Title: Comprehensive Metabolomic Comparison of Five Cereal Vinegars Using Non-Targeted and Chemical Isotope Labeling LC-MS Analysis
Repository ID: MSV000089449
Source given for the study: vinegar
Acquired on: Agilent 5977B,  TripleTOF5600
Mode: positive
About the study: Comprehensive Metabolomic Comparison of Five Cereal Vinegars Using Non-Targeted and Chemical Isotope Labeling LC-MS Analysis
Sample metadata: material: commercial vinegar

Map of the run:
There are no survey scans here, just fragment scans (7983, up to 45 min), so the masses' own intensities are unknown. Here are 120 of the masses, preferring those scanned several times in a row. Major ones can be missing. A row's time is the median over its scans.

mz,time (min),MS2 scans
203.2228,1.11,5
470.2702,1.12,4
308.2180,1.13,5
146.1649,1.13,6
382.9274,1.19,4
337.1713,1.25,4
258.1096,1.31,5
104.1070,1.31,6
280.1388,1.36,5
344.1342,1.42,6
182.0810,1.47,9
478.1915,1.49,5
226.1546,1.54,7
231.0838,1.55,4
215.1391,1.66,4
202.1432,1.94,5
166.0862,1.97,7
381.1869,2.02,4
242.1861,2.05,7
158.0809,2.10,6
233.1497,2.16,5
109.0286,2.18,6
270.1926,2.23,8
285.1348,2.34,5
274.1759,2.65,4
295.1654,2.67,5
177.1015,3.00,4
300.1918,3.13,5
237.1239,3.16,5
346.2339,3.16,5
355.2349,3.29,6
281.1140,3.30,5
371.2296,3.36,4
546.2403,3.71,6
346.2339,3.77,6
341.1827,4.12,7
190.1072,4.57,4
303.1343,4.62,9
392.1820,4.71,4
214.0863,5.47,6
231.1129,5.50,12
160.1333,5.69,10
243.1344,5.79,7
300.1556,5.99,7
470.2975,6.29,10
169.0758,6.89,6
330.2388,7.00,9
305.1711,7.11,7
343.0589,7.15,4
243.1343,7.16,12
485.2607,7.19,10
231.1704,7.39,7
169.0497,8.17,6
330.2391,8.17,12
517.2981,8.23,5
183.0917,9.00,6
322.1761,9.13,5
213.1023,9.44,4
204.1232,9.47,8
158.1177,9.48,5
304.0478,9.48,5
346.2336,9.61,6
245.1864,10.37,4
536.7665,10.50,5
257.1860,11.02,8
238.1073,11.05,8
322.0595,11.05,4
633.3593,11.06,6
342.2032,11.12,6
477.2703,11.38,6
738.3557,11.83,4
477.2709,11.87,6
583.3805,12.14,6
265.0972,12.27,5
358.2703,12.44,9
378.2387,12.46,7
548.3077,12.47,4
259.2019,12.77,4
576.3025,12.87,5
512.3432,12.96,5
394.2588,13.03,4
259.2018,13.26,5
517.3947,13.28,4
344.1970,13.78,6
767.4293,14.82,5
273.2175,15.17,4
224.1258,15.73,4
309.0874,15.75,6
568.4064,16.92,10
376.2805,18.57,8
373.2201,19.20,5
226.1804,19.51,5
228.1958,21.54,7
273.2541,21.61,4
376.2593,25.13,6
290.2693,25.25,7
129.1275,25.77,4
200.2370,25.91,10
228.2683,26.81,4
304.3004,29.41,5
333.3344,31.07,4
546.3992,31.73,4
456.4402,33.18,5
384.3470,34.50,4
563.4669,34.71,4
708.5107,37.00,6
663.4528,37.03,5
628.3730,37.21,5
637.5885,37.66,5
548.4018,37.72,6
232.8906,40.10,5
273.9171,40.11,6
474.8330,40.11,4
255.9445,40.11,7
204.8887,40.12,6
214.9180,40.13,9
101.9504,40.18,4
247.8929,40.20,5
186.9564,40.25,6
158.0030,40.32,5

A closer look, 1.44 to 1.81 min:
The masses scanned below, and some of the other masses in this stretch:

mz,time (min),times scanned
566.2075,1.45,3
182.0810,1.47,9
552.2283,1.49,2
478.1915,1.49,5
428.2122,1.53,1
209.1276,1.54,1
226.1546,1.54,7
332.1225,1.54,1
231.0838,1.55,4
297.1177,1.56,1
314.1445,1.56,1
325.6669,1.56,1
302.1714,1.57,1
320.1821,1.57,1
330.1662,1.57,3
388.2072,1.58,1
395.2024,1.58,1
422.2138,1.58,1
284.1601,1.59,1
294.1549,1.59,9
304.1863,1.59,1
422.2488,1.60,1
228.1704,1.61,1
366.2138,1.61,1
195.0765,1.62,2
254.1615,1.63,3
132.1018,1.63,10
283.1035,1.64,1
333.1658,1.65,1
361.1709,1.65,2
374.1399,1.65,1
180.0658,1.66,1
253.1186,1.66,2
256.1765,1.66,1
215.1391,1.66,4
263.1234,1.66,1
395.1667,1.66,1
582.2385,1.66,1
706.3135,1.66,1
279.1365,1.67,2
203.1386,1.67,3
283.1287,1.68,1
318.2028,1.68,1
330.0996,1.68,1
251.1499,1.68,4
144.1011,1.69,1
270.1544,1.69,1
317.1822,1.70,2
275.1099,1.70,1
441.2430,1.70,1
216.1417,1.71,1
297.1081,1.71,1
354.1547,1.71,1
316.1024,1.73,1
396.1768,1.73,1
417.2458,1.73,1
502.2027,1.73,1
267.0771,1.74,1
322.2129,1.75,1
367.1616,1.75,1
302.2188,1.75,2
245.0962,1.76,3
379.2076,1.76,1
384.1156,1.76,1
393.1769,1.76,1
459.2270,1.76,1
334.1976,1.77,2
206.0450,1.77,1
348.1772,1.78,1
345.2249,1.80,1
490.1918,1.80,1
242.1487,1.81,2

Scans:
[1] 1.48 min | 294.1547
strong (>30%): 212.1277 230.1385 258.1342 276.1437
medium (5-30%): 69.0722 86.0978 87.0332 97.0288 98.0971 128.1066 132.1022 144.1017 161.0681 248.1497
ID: Likely formula C12H23NO7 ([M+H]+, ion C12H24NO7+). Confidence 0.99. Likely class: Carboxylic acids and derivatives.
Peak assignments: 276.1437 = C12H22NO6+ (H2O lost); 258.1342 = C12H20NO5+ (2 H2O lost); 248.1497 = C11H22NO5+ (CH2O2 lost); 230.1385 = C11H20NO4+ (CH2O2 + H2O lost); 212.1277 = C11H18NO3+; 144.1017 = C7H14NO2+ (C5H10O5 lost); 132.1022 = C6H14NO2+ (C6H10O5 lost); 128.1066 = C7H14NO+ (C5H10O6 lost); 98.0971 = C6H12N+ (C6H12O7 lost); 97.0288 = C5H5O2+

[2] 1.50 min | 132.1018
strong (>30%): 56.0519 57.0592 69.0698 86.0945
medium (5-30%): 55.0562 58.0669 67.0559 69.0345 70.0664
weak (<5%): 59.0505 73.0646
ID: Tentative composition C6H14NO2+. Possibly formed in the source. Much of the strong signal is not assigned to this ion.

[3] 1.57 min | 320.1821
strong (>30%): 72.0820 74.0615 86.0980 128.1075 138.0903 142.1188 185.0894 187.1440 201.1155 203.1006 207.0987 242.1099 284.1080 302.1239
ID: Tentative composition C13H26N3O6+. This ion alone may not settle the call.

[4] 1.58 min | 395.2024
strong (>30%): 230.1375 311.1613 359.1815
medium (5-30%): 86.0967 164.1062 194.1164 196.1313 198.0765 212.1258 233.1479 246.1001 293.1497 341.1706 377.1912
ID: Losses from the precursor: H2O to 377.1912, 2 H2O to 359.1815, 3 H2O to 341.1706. Small ions: 86.0967 C5H12N+. Formula: undetermined. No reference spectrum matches.

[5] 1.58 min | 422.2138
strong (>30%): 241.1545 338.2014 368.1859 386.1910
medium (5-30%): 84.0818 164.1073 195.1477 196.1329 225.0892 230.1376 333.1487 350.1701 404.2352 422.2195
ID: Small ions: 84.0818 C5H10N+. Commonly read as 84.0818 (lysine or pipecolate immonium), though other structures fit. Formula candidates: C18H36N3O4S2+ 0.22. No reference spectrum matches.

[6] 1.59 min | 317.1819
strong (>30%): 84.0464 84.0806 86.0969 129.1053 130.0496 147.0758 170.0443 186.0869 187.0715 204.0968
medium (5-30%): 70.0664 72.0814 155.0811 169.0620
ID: Likely formula C13H24N4O5 ([M+H]+, ion C13H25N4O5+). Confidence 0.91.
Peak assignments: 204.0968 = C7H14N3O4+ (C6H11NO lost); 187.0715 = C7H11N2O4+ (C6H14N2O lost); 186.0869 = C7H12N3O3+ (C6H13NO2 lost); 170.0443 = C7H8NO4+ (C6H17N3O lost); 169.0620 = C7H9N2O3+ (C6H16N2O2 lost); 155.0811 = C7H11N2O2+ (C6H14N2O3 lost); 147.0758 = C5H11N2O3+ (C8H14N2O2 lost); 130.0496 = C5H8NO3+ (C8H17N3O2 lost); 86.0969 = C5H12N+; 84.0806 = C5H10N+; 72.0814 = C4H10N+; 70.0664 = C4H8N+

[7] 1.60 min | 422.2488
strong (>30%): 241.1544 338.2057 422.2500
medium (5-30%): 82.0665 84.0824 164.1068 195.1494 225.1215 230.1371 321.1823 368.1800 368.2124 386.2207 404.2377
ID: Losses from the precursor: H2O to 404.2377. Small ions: 82.0665 C5H8N+. Formula: undetermined. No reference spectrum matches.

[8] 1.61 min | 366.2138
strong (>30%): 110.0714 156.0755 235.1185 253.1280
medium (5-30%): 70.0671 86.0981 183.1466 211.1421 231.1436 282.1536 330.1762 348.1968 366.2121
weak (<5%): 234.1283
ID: Tentative composition C17H28N5O4+. The call may need more than this one scan.

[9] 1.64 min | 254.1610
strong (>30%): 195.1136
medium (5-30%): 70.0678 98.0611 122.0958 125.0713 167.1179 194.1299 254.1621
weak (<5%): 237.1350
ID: The ion is C11H20N5O2+. Confidence 1.00. Likely class: Carboxylic acids and derivatives.
Peak assignments: 254.1621 = C11H20N5O2+ precursor; 237.1350 = C11H17N4O2+ (NH3 lost); 195.1136 = C10H15N2O2+ (CH5N3 lost); 194.1299 = C10H16N3O+ (CH4N2O lost); 167.1179 = C9H15N2O+ (C2H5N3O lost); 125.0713 = C6H9N2O+ (C5H11N3O lost); 122.0958 = C8H12N+ (C3H8N4O2 lost); 98.0611 = C5H8NO+ (C6H12N4O lost)

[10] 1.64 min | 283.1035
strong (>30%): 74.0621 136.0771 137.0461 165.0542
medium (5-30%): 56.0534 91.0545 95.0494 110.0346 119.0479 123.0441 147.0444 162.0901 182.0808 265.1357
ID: Likely formula C11H14N4O5 ([M+H]+, ion C11H15N4O5+). Confidence 0.84.
Chance of each structure for C11H14N4O5 [M+H]+: 0.15 CC1(O)C(O)C(CO)OC1n1cnc2c(=O)[nH]cnc21; 0.04 2'-O-Methylinosine, COC1C(O)C(CO)OC1n1cnc2c(O)ncnc21; 0.04 3'-O-Methylinosine, COC1C(CO)OC(n2cnc3c(=O)[nH]cnc32)C1O; 0.77 none of these
Peak assignments: 182.0808 = C9H12NO3+ (C2H3N3O2 lost); 165.0542 = C9H9O3+ (C2H6N4O2 lost); 147.0444 = C9H7O2+ (C2H8N4O3 lost); 137.0461 = C5H5N4O+ (C6H10O4 lost); 136.0771 = C8H10NO+ (C3H5N3O4 lost); 123.0441 = C7H7O2+ (C4H8N4O3 lost); 119.0479 = C6H5N3+•; 110.0346 = C4H4N3O+ (C7H11NO4 lost); 95.0494 = C6H7O+ (C5H8N4O4 lost); 91.0545 = C7H7+ (C4H8N4O5 lost)

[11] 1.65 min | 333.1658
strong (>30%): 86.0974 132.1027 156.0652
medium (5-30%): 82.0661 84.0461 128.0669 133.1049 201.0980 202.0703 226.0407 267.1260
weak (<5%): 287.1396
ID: Likely formula C14H24N2O7 ([M+H]+, ion C14H25N2O7+). Confidence 0.97. Likely class: Carboxylic acids and derivatives.
Peak assignments: 202.0703 = C8H12NO5+ (C6H13NO2 lost); 156.0652 = C7H10NO3+ (C7H15NO4 lost); 132.1027 = C6H14NO2+; 86.0974 = C5H12N+; 82.0661 = C5H8N+

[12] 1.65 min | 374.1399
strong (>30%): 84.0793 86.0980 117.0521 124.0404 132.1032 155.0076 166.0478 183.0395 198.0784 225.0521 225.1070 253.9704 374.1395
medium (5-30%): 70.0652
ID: Small ions: 132.1032 C6H14NO2+, 124.0404 C6H6NO2+, 70.0652 C4H8N+. Commonly read as 70.0652 (proline immonium), though other structures fit. Formula: undetermined. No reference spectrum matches.

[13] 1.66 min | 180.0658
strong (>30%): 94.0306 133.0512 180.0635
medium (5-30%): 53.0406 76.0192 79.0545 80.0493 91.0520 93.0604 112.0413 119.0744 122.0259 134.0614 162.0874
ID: Losses from the precursor: CH2O2 to 134.0614. Small ions: 80.0493 C5H6N+, 79.0545 C6H7+. Formula: undetermined. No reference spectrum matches.

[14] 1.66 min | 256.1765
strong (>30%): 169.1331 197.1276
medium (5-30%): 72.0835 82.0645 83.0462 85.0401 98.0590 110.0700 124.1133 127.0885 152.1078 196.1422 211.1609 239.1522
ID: Likely formula C11H21N5O2 ([M+H]+, ion C11H22N5O2+). Confidence 0.97. Likely class: Carboxylic acids and derivatives.
Chance of each structure for C11H21N5O2 [M+H]+: 0.20 CC(C)C1NC(=O)C(CCCNC(=N)N)NC1=O (in silico); 0.80 none of these
Peak assignments: 239.1522 = C11H19N4O2+ (NH3 lost); 169.1331 = C9H17N2O+ (C2H5N3O lost); 152.1078 = C9H14NO+ (C2H8N4O lost); 124.1133 = C8H14N+ (C3H8N4O2 lost); 85.0401 = C3H5N2O+ (C8H17N3O lost); 82.0645 = C5H8N+ (C6H14N4O2 lost)

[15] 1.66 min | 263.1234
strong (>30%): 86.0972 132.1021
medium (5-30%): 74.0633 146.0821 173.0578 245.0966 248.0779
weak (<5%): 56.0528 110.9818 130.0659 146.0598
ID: Tentative composition C10H19N2O6+. Confidence 0.65. Likely class: Carboxylic acids and derivatives.
Peak assignments: 146.0821 = C6H12NO3+ (C4H7NO3 lost); 146.0598 = C9H8NO+; 132.1021 = C6H14NO2+ (C4H5NO4 lost); 130.0659 = C9H8N+; 86.0972 = C5H12N+ (C5H7NO6 lost)

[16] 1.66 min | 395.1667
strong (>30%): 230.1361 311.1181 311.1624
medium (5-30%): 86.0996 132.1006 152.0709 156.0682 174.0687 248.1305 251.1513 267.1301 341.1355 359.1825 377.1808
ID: Losses from the precursor: 3 H2O to 341.1355. Formula: undetermined. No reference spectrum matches.

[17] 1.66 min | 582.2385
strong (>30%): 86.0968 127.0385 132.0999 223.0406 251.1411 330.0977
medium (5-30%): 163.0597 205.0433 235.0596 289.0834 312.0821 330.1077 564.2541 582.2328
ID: Tentative composition C24H40NO15+. Confidence 0.60.
Chance of each structure for C24H36O15 [M+NH4]+: 0.15 C=CCOC1C(OC)OC(CO)C(O)C1OC1OC(COC(C)=O)C(OC(C)=O)C(OC(C)=O)C1OC(C)=O; 0.85 none of these
Peak assignments: 235.0596 = C12H11O5+; 163.0597 = C6H11O5+; 127.0385 = C6H7O3+; 86.0968 = C5H12N+

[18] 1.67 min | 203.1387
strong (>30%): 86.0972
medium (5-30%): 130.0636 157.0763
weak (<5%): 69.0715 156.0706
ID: Likely formula C9H18N2O3 ([M+H]+, ion C9H19N2O3+). Confidence 0.95. Likely class: Carboxylic acids and derivatives.
Chance of each structure for C9H18N2O3 [M+H]+: 0.15 Ala-Ile, CCC(C)C(NC(=O)C(C)N)C(=O)O; 0.04 Ala-Leu, CC(C)CC(NC(=O)C(C)N)C(=O)O; 0.81 none of these
Peak assignments: 86.0972 = C5H12N+ (C4H7NO3 lost)

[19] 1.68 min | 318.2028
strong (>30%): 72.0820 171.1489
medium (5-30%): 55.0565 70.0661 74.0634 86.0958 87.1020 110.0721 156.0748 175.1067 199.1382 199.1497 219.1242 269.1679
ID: Likely formula C14H27N3O5 ([M+H]+, ion C14H28N3O5+). Confidence 0.90.
Peak assignments: 219.1242 = C10H19O5+ (C4H9N3 lost); 175.1067 = C7H15N2O3+ (C7H13NO2 lost); 171.1489 = C9H19N2O+ (C5H9NO4 lost); 110.0721 = C5H8N3+; 86.0958 = C5H12N+; 72.0820 = C4H10N+; 70.0661 = C4H8N+

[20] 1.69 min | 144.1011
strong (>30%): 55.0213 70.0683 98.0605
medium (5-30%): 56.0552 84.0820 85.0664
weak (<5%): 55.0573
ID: Tentative composition C7H14NO2+. A better scan would help confirm this. Much of the strong signal is not assigned to this ion.

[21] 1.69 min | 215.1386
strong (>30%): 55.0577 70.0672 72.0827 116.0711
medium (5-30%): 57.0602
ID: The ion is C10H19N2O3+. A better scan would help confirm this. Much of the strong signal is not assigned to this ion.

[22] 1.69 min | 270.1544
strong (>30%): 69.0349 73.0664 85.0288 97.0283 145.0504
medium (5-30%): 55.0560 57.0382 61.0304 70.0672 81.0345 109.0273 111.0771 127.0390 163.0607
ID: Small ions: 85.0288 C4H5O2+, 81.0345 C5H5O+. Formula: undetermined. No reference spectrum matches.

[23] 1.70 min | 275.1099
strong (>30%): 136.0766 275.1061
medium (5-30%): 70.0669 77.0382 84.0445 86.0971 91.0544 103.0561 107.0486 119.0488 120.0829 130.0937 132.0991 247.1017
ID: Small ions: 91.0544 C7H7+, 84.0445 C4H6NO+, 77.0382 C6H5+. Commonly read as 91.0544 (benzyl or tropylium), 84.0445 (glutamate or glutamine fragment), though other structures fit. Formula: undetermined. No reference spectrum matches.

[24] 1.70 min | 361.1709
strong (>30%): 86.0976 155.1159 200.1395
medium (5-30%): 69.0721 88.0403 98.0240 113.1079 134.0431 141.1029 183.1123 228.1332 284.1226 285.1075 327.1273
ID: Likely formula C14H24N4O7 ([M+H]+, ion C14H25N4O7+). Confidence 0.95. Likely class: Polypeptides.
Peak assignments: 285.1075 = C12H17N2O6+ (C2H8N2O lost); 284.1226 = C12H18N3O5+ (C2H7NO2 lost); 228.1332 = C10H18N3O3+ (C4H7NO4 lost); 200.1395 = C9H18N3O2+ (C5H7NO5 lost); 183.1123 = C9H15N2O2+ (C5H10N2O5 lost); 141.1029 = C7H13N2O+; 113.1079 = C6H13N2+; 98.0240 = C4H4NO2+; 88.0403 = C3H6NO2+; 86.0976 = C5H12N+

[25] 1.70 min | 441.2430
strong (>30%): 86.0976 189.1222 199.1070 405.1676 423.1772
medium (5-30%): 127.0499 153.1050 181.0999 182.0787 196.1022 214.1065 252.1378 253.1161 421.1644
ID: Small ions: 127.0499 C5H7N2O2+, 86.0976 C5H12N+. Commonly read as 86.0976 (leucine or isoleucine immonium), though other structures fit. Formula: undetermined. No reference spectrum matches.

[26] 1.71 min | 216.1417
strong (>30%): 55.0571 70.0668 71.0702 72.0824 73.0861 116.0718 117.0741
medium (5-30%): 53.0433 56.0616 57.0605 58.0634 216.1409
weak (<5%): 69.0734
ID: The ion is C10H19N2O3+. The selected precursor is its M+1 isotope peak.

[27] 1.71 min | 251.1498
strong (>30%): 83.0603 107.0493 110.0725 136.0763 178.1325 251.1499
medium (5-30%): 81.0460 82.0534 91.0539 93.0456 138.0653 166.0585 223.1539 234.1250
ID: Likely formula C12H18N4O2 ([M+H]+, ion C12H19N4O2+). Confidence 0.86. Likely class: Carboxylic acids and derivatives.
Chance of each structure for C12H18N4O2 [M+H]+: 0.38 Cyclo(histidyl-leucyl), CC(C)CC1NC(=O)C(Cc2cnc[nH]2)NC1=O; 0.03 CCC(C)C1NC(=O)C(Cc2cnc[nH]2)NC1=O (in silico); 0.59 none of these
Peak assignments: 251.1499 = C12H19N4O2+ precursor; 234.1250 = C12H16N3O2+ (NH3 lost); 138.0653 = C6H8N3O+ (C6H11NO lost); 136.0763 = C8H10NO+ (C4H9N3O lost); 107.0493 = C7H7O+ (C5H12N4O lost); 93.0456 = C5H5N2+ (C7H14N2O2 lost); 91.0539 = C7H7+ (C5H12N4O2 lost); 83.0603 = C4H7N2+ (C8H12N2O2 lost); 81.0460 = C4H5N2+ (C8H14N2O2 lost)

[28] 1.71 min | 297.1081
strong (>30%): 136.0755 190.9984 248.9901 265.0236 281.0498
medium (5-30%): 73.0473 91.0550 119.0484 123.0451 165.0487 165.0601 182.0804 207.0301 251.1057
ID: Likely formula C13H16N2O6 ([M+H]+, ion C13H17N2O6+). Much of the strong signal is not assigned to this ion.

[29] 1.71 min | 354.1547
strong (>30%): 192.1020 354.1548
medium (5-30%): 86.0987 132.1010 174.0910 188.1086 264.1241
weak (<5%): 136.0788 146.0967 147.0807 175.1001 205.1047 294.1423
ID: The ion is C17H24NO7+. Confidence 0.99.
Peak assignments: 354.1548 = C17H24NO7+ precursor; 264.1241 = C14H18NO4+ (C3H6O3 lost); 192.1020 = C11H14NO2+ (C6H10O5 lost); 188.1086 = C12H14NO+ (C5H10O6 lost); 174.0910 = C11H12NO+ (C6H12O6 lost); 147.0807 = C10H11O+; 146.0967 = C10H12N+; 132.1010 = C6H14NO2+

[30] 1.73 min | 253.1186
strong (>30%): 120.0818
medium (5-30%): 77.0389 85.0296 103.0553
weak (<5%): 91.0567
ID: [M+H]+ of C12H16N2O4; probably H-Phe-Ser-OH, NC(Cc1ccccc1)C(=O)NC(CO)C(=O)O or a near isomer. Confidence 0.72. Likely class: Carboxylic acids and derivatives.
Peak assignments: 120.0818 = C8H10N+ (C4H7NO4 lost); 103.0553 = C8H7+ (C4H10N2O4 lost); 85.0296 = C4H5O2+ (C8H12N2O2 lost); 77.0389 = C6H5+ (C6H12N2O4 lost)

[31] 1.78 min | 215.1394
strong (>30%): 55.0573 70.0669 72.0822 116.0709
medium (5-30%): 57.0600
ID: Tentative composition C10H19N2O3+. A better scan would help confirm this.

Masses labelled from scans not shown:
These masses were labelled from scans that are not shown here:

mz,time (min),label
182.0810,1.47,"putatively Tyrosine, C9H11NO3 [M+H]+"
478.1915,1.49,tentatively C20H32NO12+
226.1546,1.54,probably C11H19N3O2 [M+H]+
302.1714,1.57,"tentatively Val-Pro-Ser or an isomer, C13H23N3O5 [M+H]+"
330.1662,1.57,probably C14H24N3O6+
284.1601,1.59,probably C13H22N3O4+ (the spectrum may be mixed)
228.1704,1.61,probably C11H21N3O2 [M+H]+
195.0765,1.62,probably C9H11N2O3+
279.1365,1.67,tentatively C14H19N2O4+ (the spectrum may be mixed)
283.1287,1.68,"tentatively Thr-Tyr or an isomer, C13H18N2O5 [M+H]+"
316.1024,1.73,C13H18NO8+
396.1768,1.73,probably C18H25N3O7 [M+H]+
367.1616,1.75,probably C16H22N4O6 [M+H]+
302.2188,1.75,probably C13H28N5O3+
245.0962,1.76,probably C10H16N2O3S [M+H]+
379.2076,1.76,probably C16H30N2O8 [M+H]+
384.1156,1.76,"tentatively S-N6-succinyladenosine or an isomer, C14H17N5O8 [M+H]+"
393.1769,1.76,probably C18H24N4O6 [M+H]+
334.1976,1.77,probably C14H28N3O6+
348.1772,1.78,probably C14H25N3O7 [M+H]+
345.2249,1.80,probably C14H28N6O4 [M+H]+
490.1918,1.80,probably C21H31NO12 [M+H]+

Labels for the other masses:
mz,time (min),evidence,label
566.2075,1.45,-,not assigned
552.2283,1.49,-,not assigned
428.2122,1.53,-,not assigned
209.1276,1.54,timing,probably [M+H-NH3]+ of the molecule that gives 226.1546 (C11H19N3O2)
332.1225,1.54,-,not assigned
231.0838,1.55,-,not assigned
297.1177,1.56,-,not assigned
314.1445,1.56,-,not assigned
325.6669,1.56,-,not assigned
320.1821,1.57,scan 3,tentatively C13H26N3O6+
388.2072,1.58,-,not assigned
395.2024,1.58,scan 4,not assigned
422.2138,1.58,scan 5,not assigned
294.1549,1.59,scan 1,probably C12H23NO7 [M+H]+
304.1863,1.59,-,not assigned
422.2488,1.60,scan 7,not assigned
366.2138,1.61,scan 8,tentatively C17H28N5O4+
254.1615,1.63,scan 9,C11H20N5O2+
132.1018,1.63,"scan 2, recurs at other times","tentatively C6H14NO2+ (the spectrum may be mixed) (perhaps background, or a peak's tail)"
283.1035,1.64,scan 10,probably C11H14N4O5 [M+H]+
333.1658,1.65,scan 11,probably C14H24N2O7 [M+H]+
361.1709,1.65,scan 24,probably C14H24N4O7 [M+H]+
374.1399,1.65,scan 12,not assigned
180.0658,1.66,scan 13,not assigned
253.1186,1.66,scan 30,"likely H-Phe-Ser-OH or an isomer, C12H16N2O4 [M+H]+"
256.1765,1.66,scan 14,probably C11H21N5O2 [M+H]+
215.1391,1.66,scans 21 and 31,probably C10H19N2O3+ (the spectrum may be mixed)
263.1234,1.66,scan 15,tentatively C10H19N2O6+
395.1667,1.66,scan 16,not assigned
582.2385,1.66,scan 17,tentatively C24H40NO15+
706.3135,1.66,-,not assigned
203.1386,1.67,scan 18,probably C9H18N2O3 [M+H]+
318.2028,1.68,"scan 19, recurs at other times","probably C14H27N3O5 [M+H]+ (perhaps background, or a peak's tail)"
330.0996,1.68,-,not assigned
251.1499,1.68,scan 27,probably C12H18N4O2 [M+H]+
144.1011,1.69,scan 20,tentatively C7H14NO2+ (the spectrum may be mixed)
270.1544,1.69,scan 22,not assigned
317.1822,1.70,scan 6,probably C13H24N4O5 [M+H]+
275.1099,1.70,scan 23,not assigned
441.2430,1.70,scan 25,not assigned
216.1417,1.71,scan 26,perhaps an isotope peak of C10H19N2O3+
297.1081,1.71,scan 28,probably C13H16N2O6 [M+H]+ (the spectrum may be mixed)
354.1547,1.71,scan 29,C17H24NO7+
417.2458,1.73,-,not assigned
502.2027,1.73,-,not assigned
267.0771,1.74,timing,probably [M+Na]+ of the molecule that gives 245.0962 (C10H16N2O3S)
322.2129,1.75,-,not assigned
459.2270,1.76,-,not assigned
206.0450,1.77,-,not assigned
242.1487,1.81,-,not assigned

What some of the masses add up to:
- At 1.54 min, 2 masses probably come from one molecule, C11H19N3O2: 226.1546 [M+H]+ and 209.1276 [M+H-NH3]+.
- At 1.76 min, 2 masses probably come from one molecule, C10H16N2O3S: 245.0962 [M+H]+ and 267.0771 [M+Na]+.